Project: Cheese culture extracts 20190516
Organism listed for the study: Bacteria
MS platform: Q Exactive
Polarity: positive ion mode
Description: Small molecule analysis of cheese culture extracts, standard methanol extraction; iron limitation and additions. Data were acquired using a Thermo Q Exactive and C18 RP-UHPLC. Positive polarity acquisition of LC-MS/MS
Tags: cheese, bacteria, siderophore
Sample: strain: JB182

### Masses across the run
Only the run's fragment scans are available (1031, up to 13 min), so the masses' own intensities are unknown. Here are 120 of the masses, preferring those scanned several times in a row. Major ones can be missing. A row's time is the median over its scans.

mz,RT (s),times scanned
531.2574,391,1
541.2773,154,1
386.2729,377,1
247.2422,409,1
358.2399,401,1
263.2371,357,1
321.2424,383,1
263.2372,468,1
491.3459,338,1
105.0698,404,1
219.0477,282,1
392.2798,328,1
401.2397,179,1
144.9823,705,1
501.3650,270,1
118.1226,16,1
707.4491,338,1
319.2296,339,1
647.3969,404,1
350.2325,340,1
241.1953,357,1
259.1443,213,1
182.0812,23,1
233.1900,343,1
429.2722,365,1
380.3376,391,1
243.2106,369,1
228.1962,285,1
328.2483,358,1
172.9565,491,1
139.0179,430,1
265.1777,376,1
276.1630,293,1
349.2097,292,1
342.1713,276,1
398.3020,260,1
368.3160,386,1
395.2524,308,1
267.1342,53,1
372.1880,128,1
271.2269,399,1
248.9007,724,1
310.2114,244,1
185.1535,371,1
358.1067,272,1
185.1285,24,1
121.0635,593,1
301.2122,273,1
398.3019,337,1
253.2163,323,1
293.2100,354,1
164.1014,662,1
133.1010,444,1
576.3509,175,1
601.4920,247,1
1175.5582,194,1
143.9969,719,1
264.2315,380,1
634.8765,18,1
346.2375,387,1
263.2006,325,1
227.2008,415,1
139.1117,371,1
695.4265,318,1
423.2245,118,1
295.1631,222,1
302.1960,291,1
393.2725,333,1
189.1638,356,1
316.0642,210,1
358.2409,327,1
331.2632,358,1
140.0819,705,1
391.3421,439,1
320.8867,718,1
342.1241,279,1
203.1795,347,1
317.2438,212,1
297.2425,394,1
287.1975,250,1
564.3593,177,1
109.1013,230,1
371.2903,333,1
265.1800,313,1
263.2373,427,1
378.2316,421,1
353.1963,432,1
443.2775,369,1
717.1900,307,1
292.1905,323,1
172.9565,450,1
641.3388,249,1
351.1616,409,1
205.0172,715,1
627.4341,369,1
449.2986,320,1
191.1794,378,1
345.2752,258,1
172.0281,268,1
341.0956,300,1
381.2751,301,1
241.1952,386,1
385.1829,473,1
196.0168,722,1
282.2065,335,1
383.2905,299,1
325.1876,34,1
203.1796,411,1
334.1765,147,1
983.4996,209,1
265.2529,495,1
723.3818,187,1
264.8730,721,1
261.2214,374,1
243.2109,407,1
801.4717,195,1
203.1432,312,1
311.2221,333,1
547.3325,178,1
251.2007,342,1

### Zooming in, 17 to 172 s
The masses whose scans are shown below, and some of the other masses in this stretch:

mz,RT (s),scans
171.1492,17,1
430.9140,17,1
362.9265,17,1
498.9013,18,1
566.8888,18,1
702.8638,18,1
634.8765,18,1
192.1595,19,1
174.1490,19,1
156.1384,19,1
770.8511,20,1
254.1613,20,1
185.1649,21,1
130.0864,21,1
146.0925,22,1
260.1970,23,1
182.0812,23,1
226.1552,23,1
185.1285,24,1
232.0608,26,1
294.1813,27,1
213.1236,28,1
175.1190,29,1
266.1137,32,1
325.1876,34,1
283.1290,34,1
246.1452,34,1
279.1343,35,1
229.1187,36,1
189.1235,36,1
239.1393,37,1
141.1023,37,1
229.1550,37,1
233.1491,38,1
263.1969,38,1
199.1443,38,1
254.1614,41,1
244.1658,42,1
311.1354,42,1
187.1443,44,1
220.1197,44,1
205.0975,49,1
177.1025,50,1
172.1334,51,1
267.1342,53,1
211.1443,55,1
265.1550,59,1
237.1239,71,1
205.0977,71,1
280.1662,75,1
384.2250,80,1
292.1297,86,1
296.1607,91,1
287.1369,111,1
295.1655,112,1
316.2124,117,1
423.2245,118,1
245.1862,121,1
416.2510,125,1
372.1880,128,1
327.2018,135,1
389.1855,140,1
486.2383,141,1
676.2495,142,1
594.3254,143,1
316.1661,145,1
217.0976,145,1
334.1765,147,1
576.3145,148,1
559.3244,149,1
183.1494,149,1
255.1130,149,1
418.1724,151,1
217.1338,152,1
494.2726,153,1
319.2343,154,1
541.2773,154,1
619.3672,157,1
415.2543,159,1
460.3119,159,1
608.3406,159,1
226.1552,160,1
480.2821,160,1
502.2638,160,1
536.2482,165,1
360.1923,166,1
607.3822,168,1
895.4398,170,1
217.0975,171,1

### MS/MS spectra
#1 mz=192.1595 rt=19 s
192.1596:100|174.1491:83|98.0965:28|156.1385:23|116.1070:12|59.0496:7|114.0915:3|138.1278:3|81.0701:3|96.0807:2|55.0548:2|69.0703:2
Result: Neutral formula C9H21NO3 ([M+H]+); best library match Triisopropanolamine, SMILES CC(O)CN(CC(C)O)CC(C)O.
Peak assignments: 59.0496 C3H7O+; 81.0701 C6H9+; 96.0807 C6H10N+; 98.0965 C6H12N+; 114.0915 C6H12NO+; 116.1070 C6H14NO+ loss of C3H8O2; 138.1278 C9H16N+ loss of 3 H2O; 156.1385 C9H18NO+ loss of 2 H2O; 174.1491 C9H20NO2+ loss of H2O; 192.1596 precursor

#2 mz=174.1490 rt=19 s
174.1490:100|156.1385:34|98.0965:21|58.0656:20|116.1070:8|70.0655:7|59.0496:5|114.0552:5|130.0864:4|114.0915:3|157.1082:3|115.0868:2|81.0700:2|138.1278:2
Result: Appears at about the same time as scan 1, and the two masses fit one molecule, C9H21NO3, as [M+H]+ there and [M+H-H2O]+ here. So this ion is probably C9H20NO2+.
Peak assignments: 58.0656 C3H8N+; 59.0496 C3H7O+; 70.0655 C4H8N+; 81.0700 C6H9+; 98.0965 C6H12N+ loss of C3H8O2; 114.0915 C6H12NO+ loss of C3H8O; 116.1070 C6H14NO+ loss of C3H6O; 130.0864 C6H12NO2+ loss of C3H8; 138.1278 C9H16N+ loss of 2 H2O; 156.1385 C9H18NO+ loss of H2O; 174.1490 precursor

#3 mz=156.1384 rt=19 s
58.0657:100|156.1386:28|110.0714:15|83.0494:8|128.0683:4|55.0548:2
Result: Ion formula C9H18NO+; adduct and structure open. (p = 1.00). Likely class: Piperidines. Possibly formed in the source.
Peak assignments: 58.0657 C3H8N+ loss of C6H10O; 83.0494 C5H7O+ loss of C4H11N; 156.1386 precursor

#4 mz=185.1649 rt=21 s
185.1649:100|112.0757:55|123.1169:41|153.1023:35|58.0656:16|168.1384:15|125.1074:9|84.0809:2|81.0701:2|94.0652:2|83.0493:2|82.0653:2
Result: Ion formula C10H21N2O+; adduct and structure open. (p = 1.00).
Peak assignments: 58.0656 C3H8N+; 81.0701 C6H9+; 84.0809 C5H10N+; 94.0652 C6H8N+; 112.0757 C6H10NO+ loss of C4H11N; 123.1169 C9H15+ loss of CH6N2O; 125.1074 C7H13N2+ loss of C3H8O; 168.1384 C10H18NO+ loss of NH3; 185.1649 precursor

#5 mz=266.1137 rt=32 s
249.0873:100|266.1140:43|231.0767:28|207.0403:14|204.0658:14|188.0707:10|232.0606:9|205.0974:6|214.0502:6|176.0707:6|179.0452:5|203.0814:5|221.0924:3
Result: Ion formula C12H16N3O4+; adduct and structure open. (p = 0.98).
Peak assignments: 176.0707 C10H10NO2+ loss of C2H6N2O2; 179.0452 C8H7N2O3+ loss of C4H9NO; 188.0707 C11H10NO2+ loss of CH6N2O2; 203.0814 C11H11N2O2+ loss of CH5NO2; 204.0658 C11H10NO3+ loss of CH6N2O; 205.0974 C11H13N2O2+ loss of CH3NO2; 207.0403 C9H7N2O4+ loss of C3H9N; 231.0767 C12H11N2O3+ loss of H2O + NH3; 249.0873 C12H13N2O4+ loss of NH3; 266.1140 precursor

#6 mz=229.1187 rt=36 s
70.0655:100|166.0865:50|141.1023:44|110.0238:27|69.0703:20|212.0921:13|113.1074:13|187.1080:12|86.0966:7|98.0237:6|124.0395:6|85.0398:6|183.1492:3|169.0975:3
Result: Ion formula C10H17N2O4+; adduct and structure open. (p = 1.00). Likely class: Carboxylic acids and derivatives.
Peak assignments: 69.0703 C5H9+; 70.0655 C4H8N+; 85.0398 C3H5N2O+; 86.0966 C5H12N+; 98.0237 C4H4NO2+; 110.0238 C5H4NO2+; 113.1074 C6H13N2+; 124.0395 C6H6NO2+; 141.1023 C7H13N2O+ loss of C3H4O3; 166.0865 C9H12NO2+ loss of CH5NO2; 187.1080 C8H15N2O3+ loss of C2H2O; 212.0921 C10H14NO4+ loss of NH3

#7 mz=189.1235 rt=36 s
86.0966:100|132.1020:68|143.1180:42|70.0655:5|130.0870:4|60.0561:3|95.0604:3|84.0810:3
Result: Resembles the [M+H]+ spectrum of Gly-Val (CC(C)C(NC(=O)CN)C(=O)O, m/z 175.1077); the precursor differs by +CH2. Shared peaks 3, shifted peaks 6. Formula C8H16N2O3, [M+H]+. Probably one more CH2 (methylated form or homolog); the site is not known.
Peak assignments: 70.0655 C4H8N+; 84.0810 C5H10N+; 86.0966 C5H12N+; 130.0870 C6H12NO2+ loss of C2H5NO; 132.1020 C6H14NO2+ loss of C2H3NO; 143.1180 C7H15N2O+ loss of CH2O2

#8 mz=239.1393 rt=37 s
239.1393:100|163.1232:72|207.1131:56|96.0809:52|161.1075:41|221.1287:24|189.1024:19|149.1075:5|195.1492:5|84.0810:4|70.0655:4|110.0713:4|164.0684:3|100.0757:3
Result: Likely formula C12H18N2O3 ([M+H]+, ion C12H19N2O3+). (p = 0.85).
Peak assignments: 70.0655 C4H8N+; 84.0810 C5H10N+; 96.0809 C6H10N+; 100.0757 C5H10NO+; 149.1075 C9H13N2+ loss of C3H6O3; 161.1075 C10H13N2+ loss of C2H6O3; 163.1232 C10H15N2+ loss of C2H4O3; 189.1024 C11H13N2O+; 195.1492 C11H19N2O+ loss of CO2; 207.1131 C11H15N2O2+ loss of CH4O; 221.1287 C12H17N2O2+ loss of H2O; 239.1393 precursor

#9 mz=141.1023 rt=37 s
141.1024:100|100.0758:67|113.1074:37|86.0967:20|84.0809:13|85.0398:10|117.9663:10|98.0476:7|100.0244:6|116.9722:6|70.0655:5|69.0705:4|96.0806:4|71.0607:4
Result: Ion formula C7H13N2O+; adduct and structure open. Possibly formed in the source. (p = 0.98).
Peak assignments: 69.0705 C5H9+ loss of C2H4N2O; 70.0655 C4H8N+ loss of C3H5NO; 71.0607 C3H7N2+ loss of C4H6O; 84.0809 C5H10N+ loss of C2H3NO; 85.0398 C3H5N2O+ loss of C4H8; 86.0967 C5H12N+ loss of C2HNO; 96.0806 C6H10N+ loss of CH3NO; 100.0758 C5H10NO+ loss of C2H3N; 113.1074 C6H13N2+ loss of CO; 141.1024 precursor

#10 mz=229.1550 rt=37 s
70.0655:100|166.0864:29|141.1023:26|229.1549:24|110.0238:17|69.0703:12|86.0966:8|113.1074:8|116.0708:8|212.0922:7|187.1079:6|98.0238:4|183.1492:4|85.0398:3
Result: Likely formula C11H20N2O3 ([M+H]+, ion C11H21N2O3+). (p = 0.98). Likely class: Carboxylic acids and derivatives.
Structure candidates for C11H20N2O3 [M+H]+, most likely first: Pro-ile, CCC(C)C(NC(=O)C1CCCN1)C(=O)O: 21%; other: 79%
Peak assignments: 69.0703 C5H9+; 70.0655 C4H8N+; 86.0966 C5H12N+; 110.0238 C5H4NO2+; 113.1074 C6H13N2+; 116.0708 C5H10NO2+; 141.1023 C7H13N2O+ loss of C4H8O2; 166.0864 C9H12NO2+; 187.1079 C8H15N2O3+ loss of C3H6; 229.1549 precursor

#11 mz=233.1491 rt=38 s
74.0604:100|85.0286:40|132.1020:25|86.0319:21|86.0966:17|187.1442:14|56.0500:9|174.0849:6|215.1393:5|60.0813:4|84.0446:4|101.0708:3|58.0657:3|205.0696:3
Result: Likely formula C10H20N2O4 ([M+H]+, ion C10H21N2O4+). (p = 0.99). Likely class: Carboxylic acids and derivatives.
Peak assignments: 56.0500 C3H6N+; 74.0604 C3H8NO+; 85.0286 C4H5O2+; 86.0966 C5H12N+; 132.1020 C6H14NO2+; 187.1442 C9H19N2O2+ loss of CH2O2; 215.1393 C10H19N2O3+ loss of H2O

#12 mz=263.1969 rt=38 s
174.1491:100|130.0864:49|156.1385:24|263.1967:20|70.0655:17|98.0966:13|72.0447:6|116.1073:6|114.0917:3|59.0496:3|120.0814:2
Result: Likely formula C12H26N2O4 ([M+H]+, ion C12H27N2O4+). (p = 0.97).
Peak assignments: 70.0655 C4H8N+; 72.0447 C3H6NO+; 98.0966 C6H12N+; 116.1073 C6H14NO+; 130.0864 C6H12NO2+; 156.1385 C9H18NO+; 174.1491 C9H20NO2+ loss of C3H7NO2; 263.1967 precursor

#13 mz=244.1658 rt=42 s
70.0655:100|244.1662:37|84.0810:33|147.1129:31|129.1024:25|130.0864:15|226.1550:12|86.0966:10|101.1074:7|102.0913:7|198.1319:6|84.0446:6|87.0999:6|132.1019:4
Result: Likely formula C11H21N3O3 ([M+H]+, ion C11H22N3O3+). (p = 0.96). Likely class: Carboxylic acids and derivatives.
Structure candidates for C11H21N3O3 [M+H]+, most likely first: Lysylproline, NCCCCC(N)C(=O)N1CCCC1C(=O)O: 13%; prolyllysine, NCCCCC(NC(=O)C1CCCN1)C(=O)O: 13%; other: 74%
Peak assignments: 70.0655 C4H8N+; 84.0446 C4H6NO+; 84.0810 C5H10N+; 86.0966 C5H12N+; 101.1074 C5H13N2+; 102.0913 C5H12NO+; 129.1024 C6H13N2O+; 130.0864 C6H12NO2+; 132.1019 C6H14NO2+; 147.1129 C6H15N2O2+ loss of C5H7NO; 226.1550 C11H20N3O2+ loss of H2O; 244.1662 precursor

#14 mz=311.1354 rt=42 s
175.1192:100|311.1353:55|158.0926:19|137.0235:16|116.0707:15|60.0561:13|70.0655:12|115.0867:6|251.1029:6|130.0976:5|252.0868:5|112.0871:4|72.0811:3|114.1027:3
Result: Likely formula C13H18N4O5 ([M+H]+, ion C13H19N4O5+). (p = 0.99). Likely class: Carboxylic acids and derivatives.
Peak assignments: 70.0655 C4H8N+; 115.0867 C5H11N2O+; 116.0707 C5H10NO2+; 130.0976 C5H12N3O+; 137.0235 C7H5O3+; 158.0926 C6H12N3O2+; 175.1192 C6H15N4O2+; 251.1029 C12H15N2O4+ loss of CH4N2O; 252.0868 C12H14NO5+ loss of CH5N3; 311.1353 precursor

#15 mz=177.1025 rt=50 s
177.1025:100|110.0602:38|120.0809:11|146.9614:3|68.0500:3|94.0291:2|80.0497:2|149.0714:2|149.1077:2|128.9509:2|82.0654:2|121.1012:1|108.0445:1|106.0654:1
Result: Ion formula C10H13N2O+; adduct and structure open. (p = 0.97).
Peak assignments: 68.0500 C4H6N+; 80.0497 C5H6N+ loss of C5H7NO; 82.0654 C5H8N+ loss of C5H5NO; 94.0291 C5H4NO+ loss of C5H9N; 110.0602 C6H8NO+ loss of C4H5N; 120.0809 C8H10N+ loss of C2H3NO; 149.0714 C8H9N2O+ loss of C2H4; 149.1077 C9H13N2+ loss of CO; 177.1025 precursor

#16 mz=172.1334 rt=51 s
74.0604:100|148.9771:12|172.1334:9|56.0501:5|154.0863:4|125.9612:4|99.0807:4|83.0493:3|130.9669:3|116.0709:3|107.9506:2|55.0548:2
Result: [M+H]+ of C9H17NO2; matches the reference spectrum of O=C1CC(C)(C)N(O)C(C)(C)C1.
Peak assignments: 55.0548 C4H7+; 56.0501 C3H6N+; 74.0604 C3H8NO+ loss of C6H10O; 83.0493 C5H7O+ loss of C4H11NO; 99.0807 C6H11O+ loss of C3H7NO; 116.0709 C5H10NO2+ loss of C4H8; 172.1334 precursor

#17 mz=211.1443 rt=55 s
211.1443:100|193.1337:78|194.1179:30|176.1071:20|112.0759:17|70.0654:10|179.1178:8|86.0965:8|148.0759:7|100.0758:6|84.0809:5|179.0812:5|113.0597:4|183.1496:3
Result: Likely formula C11H18N2O2 ([M+H]+, ion C11H19N2O2+). (p = 0.94).
Peak assignments: 70.0654 C4H8N+; 84.0809 C5H10N+; 86.0965 C5H12N+; 100.0758 C5H10NO+; 112.0759 C6H10NO+ loss of C5H9NO; 113.0597 C6H9O2+ loss of C5H10N2; 148.0759 C9H10NO+; 176.1071 C11H14NO+ loss of H2O + NH3; 179.1178 C10H15N2O+ loss of CH4O; 183.1496 C10H19N2O+ loss of CO; 193.1337 C11H17N2O+ loss of H2O; 194.1179 C11H16NO2+ loss of NH3; 211.1443 precursor

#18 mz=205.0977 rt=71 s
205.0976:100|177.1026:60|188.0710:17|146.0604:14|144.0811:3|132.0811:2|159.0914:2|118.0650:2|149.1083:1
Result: Ion formula C11H13N2O2+; adduct and structure open. (p = 1.00).
Peak assignments: 144.0811 C10H10N+ loss of CH3NO2; 146.0604 C9H8NO+ loss of C2H5NO; 177.1026 C10H13N2O+ loss of CO; 188.0710 C11H10NO2+ loss of NH3; 205.0976 precursor

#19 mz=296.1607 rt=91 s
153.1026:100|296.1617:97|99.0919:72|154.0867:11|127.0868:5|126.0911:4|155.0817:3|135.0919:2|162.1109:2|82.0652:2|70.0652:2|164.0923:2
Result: Best ion formula, uncertain: C14H22N3O4+. (p = 0.59).
Peak assignments: 99.0919 C5H11N2+; 126.0911 C7H12NO+; 127.0868 C6H11N2O+; 153.1026 C8H13N2O+; 154.0867 C8H12NO2+; 296.1617 precursor

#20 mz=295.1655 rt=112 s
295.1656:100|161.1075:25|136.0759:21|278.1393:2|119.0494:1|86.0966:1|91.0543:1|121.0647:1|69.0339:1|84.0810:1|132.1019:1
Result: Likely formula C15H22N2O4 ([M+H]+, ion C15H23N2O4+). (p = 0.81).
Structure candidates for C15H22N2O4 [M+H]+, most likely first: Cc1cc2nc(C)n(CC(O)C(O)C(O)CO)c2cc1C (in silico): 16%; other: 84%
Peak assignments: 136.0759 C8H10NO+; 161.1075 C10H13N2+; 278.1393 C15H20NO4+ loss of NH3; 295.1656 precursor

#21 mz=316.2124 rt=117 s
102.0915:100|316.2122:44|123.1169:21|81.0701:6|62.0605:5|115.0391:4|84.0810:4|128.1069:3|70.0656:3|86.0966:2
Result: Likely formula C16H29NO5 ([M+H]+, ion C16H30NO5+). (p = 0.90). Likely class: Fatty Acyls.
Structure candidates for C16H29NO5 [M+H]+, most likely first: COC(=O)CCC(=O)OCCN1C(C)(C)CC(O)CC1(C)C: 11%; CC1(C)CC(OC(=O)CCCC(=O)O)CC(C)(C)N1CCO (in silico): 3%; COC(=O)CCC(=O)OC1CC(C)(C)N(CCO)C(C)(C)C1 (in silico): 3%; other: 83%
Peak assignments: 62.0605 C2H8NO+; 81.0701 C6H9+; 102.0915 C5H12NO+; 115.0391 C5H7O3+; 123.1169 C9H15+; 316.2122 precursor

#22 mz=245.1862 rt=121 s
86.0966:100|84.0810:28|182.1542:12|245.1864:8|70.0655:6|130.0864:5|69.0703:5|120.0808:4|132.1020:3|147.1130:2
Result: Tentative: Leucylleucine (C12H24N2O3, [M+H]+), CC(C)CC(N)C(=O)NC(CC(C)C)C(=O)O, or a close isomer. The isomer H-Leu-Ile-OH (CCC(C)C(NC(=O)C(N)CC(C)C)C(=O)O) fits about as well. Belongs to Organic acids and derivatives / Carboxylic acids and derivatives.
Peak assignments: 70.0655 C4H8N+; 84.0810 C5H10N+; 86.0966 C5H12N+; 120.0808 C8H10N+; 132.1020 C6H14NO2+; 245.1864 precursor

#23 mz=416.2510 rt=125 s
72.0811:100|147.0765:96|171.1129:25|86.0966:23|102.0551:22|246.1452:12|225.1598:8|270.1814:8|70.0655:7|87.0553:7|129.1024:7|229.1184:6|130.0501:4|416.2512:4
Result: Likely formula C18H33N5O6 ([M+H]+, ion C18H34N5O6+). (p = 0.98). Likely class: Polypeptides.
Peak assignments: 70.0655 C4H8N+; 72.0811 C4H10N+; 86.0966 C5H12N+; 87.0553 C3H7N2O+; 102.0551 C4H8NO2+; 129.1024 C6H13N2O+; 147.0765 C5H11N2O3+; 171.1129 C8H15N2O2+; 225.1598 C12H21N2O2+; 229.1184 C10H17N2O4+; 246.1452 C10H20N3O4+; 270.1814 C13H24N3O3+; 416.2512 precursor

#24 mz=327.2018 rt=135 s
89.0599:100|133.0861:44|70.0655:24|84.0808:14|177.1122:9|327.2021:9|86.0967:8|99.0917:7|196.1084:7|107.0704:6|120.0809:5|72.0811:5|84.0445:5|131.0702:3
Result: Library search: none. No formula scored well. Low-mass fragments fit 133.0861 C6H13O3+, 120.0809 C8H10N+, 107.0704 C4H11O3+, 99.0917 C5H11N2+, 89.0599 C4H9O2+, 86.0967 C5H12N+, 84.0808 C5H10N+, 70.0655 C4H8N+.

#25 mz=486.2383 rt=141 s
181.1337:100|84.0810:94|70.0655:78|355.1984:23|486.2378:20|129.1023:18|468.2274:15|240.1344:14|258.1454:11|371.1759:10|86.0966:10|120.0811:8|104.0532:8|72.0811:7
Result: Likely formula C21H35N5O6S ([M+H]+, ion C21H36N5O6S+). (p = 0.78).
Structure candidates for C21H35N5O6S [M+H]+, most likely first: CSCCC1NC(=O)C(CCC(=O)O)NC(=O)C(CCCCN)NC(=O)C2CCCN2C1=O (in silico): 10%; CSCCC1NC(=O)C(CCCCN)NC(=O)C(CCC(=O)O)NC(=O)C2CCCN2C1=O (in silico): 5%; other: 85%
Peak assignments: 70.0655 C4H8N+; 72.0811 C4H10N+; 84.0810 C5H10N+; 86.0966 C5H12N+; 104.0532 C4H10NS+; 120.0811 C8H10N+; 129.1023 C6H13N2O+; 181.1337 C10H17N2O+; 240.1344 C11H18N3O3+; 258.1454 C11H20N3O4+; 355.1984 C16H27N4O5+; 371.1759 C16H27N4O4S+; 468.2274 C21H34N5O5S+ loss of H2O; 486.2378 precursor

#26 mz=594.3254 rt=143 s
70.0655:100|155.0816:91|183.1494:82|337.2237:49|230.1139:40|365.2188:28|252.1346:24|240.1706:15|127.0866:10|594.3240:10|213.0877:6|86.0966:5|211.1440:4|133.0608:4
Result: [M+H]+ of C27H43N7O8; a weak lead is CCC(C)C(NC(=O)C1CCCN1C(=O)CNC(=O)C1CCCN1)C(=O)N1CCCC1C(=O)NC(CC(N)=O)C(=O)O or something close to it. (p = 0.60).
Peak assignments: 70.0655 C4H8N+; 86.0966 C5H12N+; 127.0866 C6H11N2O+; 155.0816 C7H11N2O2+; 183.1494 C10H19N2O+; 211.1440 C11H19N2O2+; 230.1139 C9H16N3O4+; 240.1706 C12H22N3O2+; 252.1346 C12H18N3O3+; 337.2237 C17H29N4O3+; 365.2188 C18H29N4O4+; 594.3240 precursor

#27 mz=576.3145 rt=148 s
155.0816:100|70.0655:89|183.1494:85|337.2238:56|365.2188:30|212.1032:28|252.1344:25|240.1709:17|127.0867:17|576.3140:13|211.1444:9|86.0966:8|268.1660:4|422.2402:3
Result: Elutes with scan 26, and together they fit one molecule, C27H43N7O8, as [M+H]+ there and [M+H-H2O]+ here. The ion is then C27H42N7O7+.
Peak assignments: 70.0655 C4H8N+; 86.0966 C5H12N+; 127.0867 C6H11N2O+; 155.0816 C7H11N2O2+; 183.1494 C10H19N2O+; 211.1444 C11H19N2O2+; 212.1032 C9H14N3O3+; 240.1709 C12H22N3O2+; 252.1344 C12H18N3O3+; 268.1660 C13H22N3O3+; 337.2238 C17H29N4O3+; 365.2188 C18H29N4O4+; 576.3140 precursor

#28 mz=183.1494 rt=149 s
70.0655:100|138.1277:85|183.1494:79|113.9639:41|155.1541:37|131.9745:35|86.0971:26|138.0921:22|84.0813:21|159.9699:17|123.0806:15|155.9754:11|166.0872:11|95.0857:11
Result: Ion formula C10H19N2O+; adduct and structure open. (p = 0.94). Likely class: Carboxylic acids and derivatives.
Peak assignments: 70.0655 C4H8N+; 84.0813 C5H10N+ loss of C5H9NO; 86.0971 C5H12N+ loss of C5H7NO; 95.0857 C7H11+ loss of C3H8N2O; 123.0806 C8H11O+ loss of C2H8N2; 138.0921 C8H12NO+ loss of C2H7N; 138.1277 C9H16N+ loss of CH3NO; 155.1541 C9H19N2+ loss of CO; 183.1494 precursor

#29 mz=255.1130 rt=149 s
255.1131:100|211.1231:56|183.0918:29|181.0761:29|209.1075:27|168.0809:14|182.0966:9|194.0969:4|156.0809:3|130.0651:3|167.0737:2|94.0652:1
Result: Likely formula C15H14N2O2 ([M+H]+, ion C15H15N2O2+). (p = 0.81).
Peak assignments: 130.0651 C9H8N+; 156.0809 C11H10N+ loss of C4H5NO2; 168.0809 C12H10N+ loss of C3H5NO2; 181.0761 C12H9N2+ loss of C3H6O2; 182.0966 C13H12N+ loss of C2H3NO2; 183.0918 C12H11N2+ loss of C3H4O2; 194.0969 C14H12N+ loss of CH3NO2; 209.1075 C14H13N2+ loss of CH2O2; 211.1231 C14H15N2+ loss of CO2; 255.1131 precursor

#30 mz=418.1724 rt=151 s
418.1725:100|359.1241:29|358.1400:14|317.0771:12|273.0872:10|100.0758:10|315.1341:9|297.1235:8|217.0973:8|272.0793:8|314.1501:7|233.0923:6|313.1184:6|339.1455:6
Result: Likely formula C19H23N5O6 ([M+H]+, ion C19H24N5O6+). (p = 0.92).
Peak assignments: 100.0758 C5H10NO+; 217.0973 C12H13N2O2+; 233.0923 C12H13N2O3+; 272.0793 C14H12N2O4+•; 273.0872 C14H13N2O4+; 297.1235 C17H17N2O3+; 313.1184 C17H17N2O4+; 314.1501 C17H20N3O3+; 315.1341 C17H19N2O4+; 317.0771 C15H13N2O6+; 339.1455 C18H19N4O3+ loss of CH5NO3; 358.1400 C18H20N3O5+ loss of CH4N2O; 359.1241 C18H19N2O6+ loss of CH5N3; 418.1725 precursor

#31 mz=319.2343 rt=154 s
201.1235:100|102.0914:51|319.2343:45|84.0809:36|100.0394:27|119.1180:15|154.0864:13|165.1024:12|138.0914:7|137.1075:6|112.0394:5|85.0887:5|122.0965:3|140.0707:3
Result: Likely formula C14H30N4O4 ([M+H]+, ion C14H31N4O4+). (p = 0.93).
Structure candidates for C14H30N4O4 [M+H]+, most likely first: NCCCCCN(O)C(=O)CCC(=O)NCCCCCNO (in silico): 17%; NCCCCCN(O)C(=O)CCC(=O)N(O)CCCCCN (in silico): 4%; other: 79%
Peak assignments: 84.0809 C5H10N+; 100.0394 C4H6NO2+; 102.0914 C5H12NO+; 112.0394 C5H6NO2+; 119.1180 C5H15N2O+; 137.1075 C8H13N2+; 138.0914 C8H12NO+; 154.0864 C8H12NO2+; 165.1024 C9H13N2O+; 201.1235 C9H17N2O3+; 319.2343 precursor

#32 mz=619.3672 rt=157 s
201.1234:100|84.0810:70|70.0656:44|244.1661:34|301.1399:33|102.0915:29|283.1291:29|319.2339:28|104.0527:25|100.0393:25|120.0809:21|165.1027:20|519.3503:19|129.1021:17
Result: Ion formula C27H51N6O10+; adduct and structure open. (p = 1.00). Likely class: Fatty Acyls.
Peak assignments: 70.0656 C4H8N+; 84.0810 C5H10N+; 100.0393 C4H6NO2+; 102.0915 C5H12NO+; 120.0809 C8H10N+; 129.1021 C6H13N2O+; 165.1027 C9H13N2O+; 201.1234 C9H17N2O3+; 244.1661 C11H22N3O3+; 283.1291 C13H19N2O5+; 301.1399 C13H21N2O6+; 319.2339 C14H31N4O4+; 519.3503 C23H47N6O7+

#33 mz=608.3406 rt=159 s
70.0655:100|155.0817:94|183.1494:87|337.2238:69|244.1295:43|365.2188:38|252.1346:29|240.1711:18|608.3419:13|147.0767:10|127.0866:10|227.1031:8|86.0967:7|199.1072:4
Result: Likely formula C28H45N7O8 ([M+H]+, ion C28H46N7O8+). (p = 0.99).
Peak assignments: 70.0655 C4H8N+; 86.0967 C5H12N+; 127.0866 C6H11N2O+; 147.0767 C5H11N2O3+; 155.0817 C7H11N2O2+; 183.1494 C10H19N2O+; 227.1031 C10H15N2O4+; 240.1711 C12H22N3O2+; 244.1295 C10H18N3O4+; 252.1346 C12H18N3O3+; 337.2238 C17H29N4O3+; 365.2188 C18H29N4O4+; 608.3419 precursor

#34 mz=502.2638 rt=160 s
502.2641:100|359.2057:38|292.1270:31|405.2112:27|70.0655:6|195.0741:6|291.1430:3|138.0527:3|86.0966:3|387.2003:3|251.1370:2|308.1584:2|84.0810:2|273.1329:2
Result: Likely formula C23H37N5O6 ([M+Na]+, ion C23H37N5NaO6+). (p = 0.98). Likely class: Polypeptides.
Structure candidates for C23H37N5O6 [M+Na]+, most likely first: CCC(C)C(NC(=O)C1CCCN1C(=O)CNC(=O)C1CCCN1)C(=O)N1CCCC1C(=O)O: 43%; CC(C)CC(NC(=O)C1CCCN1C(=O)CNC(=O)C1CCCN1)C(=O)N1CCCC1C(=O)O (in silico): 4%; other: 53%
Peak assignments: 70.0655 C4H8N+; 84.0810 C5H10N+; 86.0966 C5H12N+; 138.0527 C5H9NNaO2+; 195.0741 C7H12N2NaO3+; 251.1370 C11H20N2NaO3+; 291.1430 C12H20N4NaO3+; 292.1270 C12H19N3NaO4+; 308.1584 C13H23N3NaO4+; 359.2057 C17H28N4NaO3+; 387.2003 C18H28N4NaO4+; 405.2112 C18H30N4NaO5+ loss of C5H7NO; 502.2641 precursor

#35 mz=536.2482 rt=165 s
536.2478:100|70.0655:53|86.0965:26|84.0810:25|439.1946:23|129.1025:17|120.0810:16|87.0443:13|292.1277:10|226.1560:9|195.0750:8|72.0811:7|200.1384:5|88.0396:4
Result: Likely formula C26H35N5O6 ([M+Na]+, ion C26H35N5NaO6+). (p = 0.93). Likely class: Polypeptides. This ion alone may not settle the call.
Peak assignments: 70.0655 C4H8N+; 72.0811 C4H10N+; 84.0810 C5H10N+; 86.0965 C5H12N+; 87.0443 C4H7O2+; 88.0396 C3H6NO2+; 120.0810 C8H10N+; 129.1025 C6H13N2O+; 195.0750 C7H12N2NaO3+; 292.1277 C12H19N3NaO4+; 439.1946 C21H28N4NaO5+ loss of C5H7NO; 536.2478 precursor

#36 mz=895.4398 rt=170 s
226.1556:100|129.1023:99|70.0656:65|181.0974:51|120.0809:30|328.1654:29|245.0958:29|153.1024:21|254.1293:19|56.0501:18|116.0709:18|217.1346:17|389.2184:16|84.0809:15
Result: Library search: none. No formula scored well. Low-mass fragments fit 153.1024 C8H13N2O+, 129.1023 C6H13N2O+, 120.0809 C8H10N+, 116.0709 C5H10NO2+, 84.0809 C5H10N+, 70.0656 C4H8N+.

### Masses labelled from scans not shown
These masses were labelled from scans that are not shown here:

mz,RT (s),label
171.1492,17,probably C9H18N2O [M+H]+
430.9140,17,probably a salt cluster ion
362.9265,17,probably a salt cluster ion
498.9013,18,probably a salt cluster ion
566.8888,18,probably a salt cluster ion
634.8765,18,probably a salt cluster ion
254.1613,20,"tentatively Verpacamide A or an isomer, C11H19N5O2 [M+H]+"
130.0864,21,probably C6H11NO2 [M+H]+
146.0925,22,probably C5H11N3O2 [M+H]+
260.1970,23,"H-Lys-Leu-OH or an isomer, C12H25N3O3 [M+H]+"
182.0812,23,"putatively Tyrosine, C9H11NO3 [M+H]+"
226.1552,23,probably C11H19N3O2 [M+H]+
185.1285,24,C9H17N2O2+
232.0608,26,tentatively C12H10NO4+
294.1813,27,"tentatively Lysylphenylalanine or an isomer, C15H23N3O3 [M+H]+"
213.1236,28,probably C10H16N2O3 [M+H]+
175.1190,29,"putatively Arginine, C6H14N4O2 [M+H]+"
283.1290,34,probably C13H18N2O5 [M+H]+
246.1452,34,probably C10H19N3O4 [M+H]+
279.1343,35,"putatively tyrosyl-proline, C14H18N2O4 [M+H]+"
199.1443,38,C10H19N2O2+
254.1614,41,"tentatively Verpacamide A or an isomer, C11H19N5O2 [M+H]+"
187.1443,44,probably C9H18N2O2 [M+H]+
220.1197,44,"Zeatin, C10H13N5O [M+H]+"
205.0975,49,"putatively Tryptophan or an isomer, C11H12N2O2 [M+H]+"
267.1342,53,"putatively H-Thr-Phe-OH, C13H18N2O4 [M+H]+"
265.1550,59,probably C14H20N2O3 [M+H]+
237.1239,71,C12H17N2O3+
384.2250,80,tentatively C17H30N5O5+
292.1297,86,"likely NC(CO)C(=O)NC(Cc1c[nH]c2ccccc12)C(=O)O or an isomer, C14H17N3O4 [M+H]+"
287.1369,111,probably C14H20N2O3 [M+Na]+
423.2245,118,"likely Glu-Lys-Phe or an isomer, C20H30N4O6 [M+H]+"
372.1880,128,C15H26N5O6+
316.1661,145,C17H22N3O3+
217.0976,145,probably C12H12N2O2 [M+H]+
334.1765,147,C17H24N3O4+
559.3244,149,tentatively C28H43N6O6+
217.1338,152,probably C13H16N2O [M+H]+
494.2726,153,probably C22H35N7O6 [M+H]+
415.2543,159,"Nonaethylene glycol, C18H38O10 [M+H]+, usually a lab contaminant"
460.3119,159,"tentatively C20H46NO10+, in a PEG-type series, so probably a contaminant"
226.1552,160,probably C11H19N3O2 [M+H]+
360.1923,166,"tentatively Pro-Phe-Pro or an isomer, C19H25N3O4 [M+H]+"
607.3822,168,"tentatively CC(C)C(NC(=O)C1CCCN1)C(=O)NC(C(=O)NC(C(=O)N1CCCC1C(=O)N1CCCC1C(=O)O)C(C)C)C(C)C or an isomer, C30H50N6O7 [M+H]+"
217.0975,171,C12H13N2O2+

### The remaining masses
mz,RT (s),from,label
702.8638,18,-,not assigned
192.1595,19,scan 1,"putatively Triisopropanolamine, C9H21NO3 [M+H]+, usually a lab contaminant"
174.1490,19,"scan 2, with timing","probably [M+H-H2O]+ of the molecule that gives 192.1595 (putatively Triisopropanolamine), usually a lab contaminant"
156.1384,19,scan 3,C9H18NO+
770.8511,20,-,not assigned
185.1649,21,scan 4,C10H21N2O+
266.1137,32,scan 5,C12H16N3O4+
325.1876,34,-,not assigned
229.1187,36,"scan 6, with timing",probably [M+H-NH3]+ of the molecule that gives 246.1452 (C10H19N3O4)
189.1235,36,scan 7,probably C8H16N2O3 [M+H]+
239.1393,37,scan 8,probably C12H18N2O3 [M+H]+
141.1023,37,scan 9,C7H13N2O+
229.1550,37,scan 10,probably C11H20N2O3 [M+H]+
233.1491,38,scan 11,probably C10H20N2O4 [M+H]+
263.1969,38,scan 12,probably C12H26N2O4 [M+H]+
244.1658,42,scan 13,probably C11H21N3O3 [M+H]+
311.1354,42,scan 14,probably C13H18N4O5 [M+H]+
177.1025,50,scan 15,C10H13N2O+
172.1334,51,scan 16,"putatively CC1(C)CC(=O)CC(C)(C)N1O, C9H17NO2 [M+H]+, usually a lab contaminant"
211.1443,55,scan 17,probably C11H18N2O2 [M+H]+
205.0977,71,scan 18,C11H13N2O2+
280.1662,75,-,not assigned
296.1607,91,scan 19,tentatively C14H22N3O4+
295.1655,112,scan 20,probably C15H22N2O4 [M+H]+
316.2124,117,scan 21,probably C16H29NO5 [M+H]+
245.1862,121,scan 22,"tentatively Leucylleucine or an isomer, C12H24N2O3 [M+H]+"
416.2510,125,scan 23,probably C18H33N5O6 [M+H]+
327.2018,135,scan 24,not assigned
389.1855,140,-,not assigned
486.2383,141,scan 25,probably C21H35N5O6S [M+H]+
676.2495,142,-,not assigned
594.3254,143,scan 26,"tentatively CCC(C)C(NC(=O)C1CCCN1C(=O)CNC(=O)C1CCCN1)C(=O)N1CCCC1C(=O)NC(CC(N)=O)C(=O)O or an isomer, C27H43N7O8 [M+H]+"
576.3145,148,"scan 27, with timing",probably [M+H-H2O]+ of the molecule that gives 594.3254 (C27H43N7O8)
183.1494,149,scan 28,C10H19N2O+
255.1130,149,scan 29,probably C15H14N2O2 [M+H]+
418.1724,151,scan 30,probably C19H23N5O6 [M+H]+
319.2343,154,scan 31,probably C14H30N4O4 [M+H]+
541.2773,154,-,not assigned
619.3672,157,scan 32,C27H51N6O10+
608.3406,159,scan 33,probably C28H45N7O8 [M+H]+
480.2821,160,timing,probably [M+H]+ of the molecule that gives 502.2638 (C23H37N5O6)
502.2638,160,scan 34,probably C23H37N5O6 [M+Na]+
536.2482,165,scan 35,probably C26H35N5O6 [M+Na]+
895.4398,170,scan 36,not assigned

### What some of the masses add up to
- At 19 s, 2 masses probably come from one molecule, putatively Triisopropanolamine (C9H21NO3), usually a lab contaminant: 192.1595 [M+H]+ and 174.1490 [M+H-H2O]+.
- At 34 s, 2 masses probably come from one molecule, C10H19N3O4: 246.1452 [M+H]+ and 229.1187 [M+H-NH3]+.
- At 143 s, 2 masses probably come from one molecule, tentatively CCC(C)C(NC(=O)C1CCCN1C(=O)CNC(=O)C1CCCN1)C(=O)N1CCCC1C(=O)NC(CC(N)=O)C(=O)O or an isomer (C27H43N7O8): 594.3254 [M+H]+ and 576.3145 [M+H-H2O]+.
- At 160 s, 2 masses probably come from one molecule, C23H37N5O6: 502.2638 [M+Na]+ and 480.2821 [M+H]+.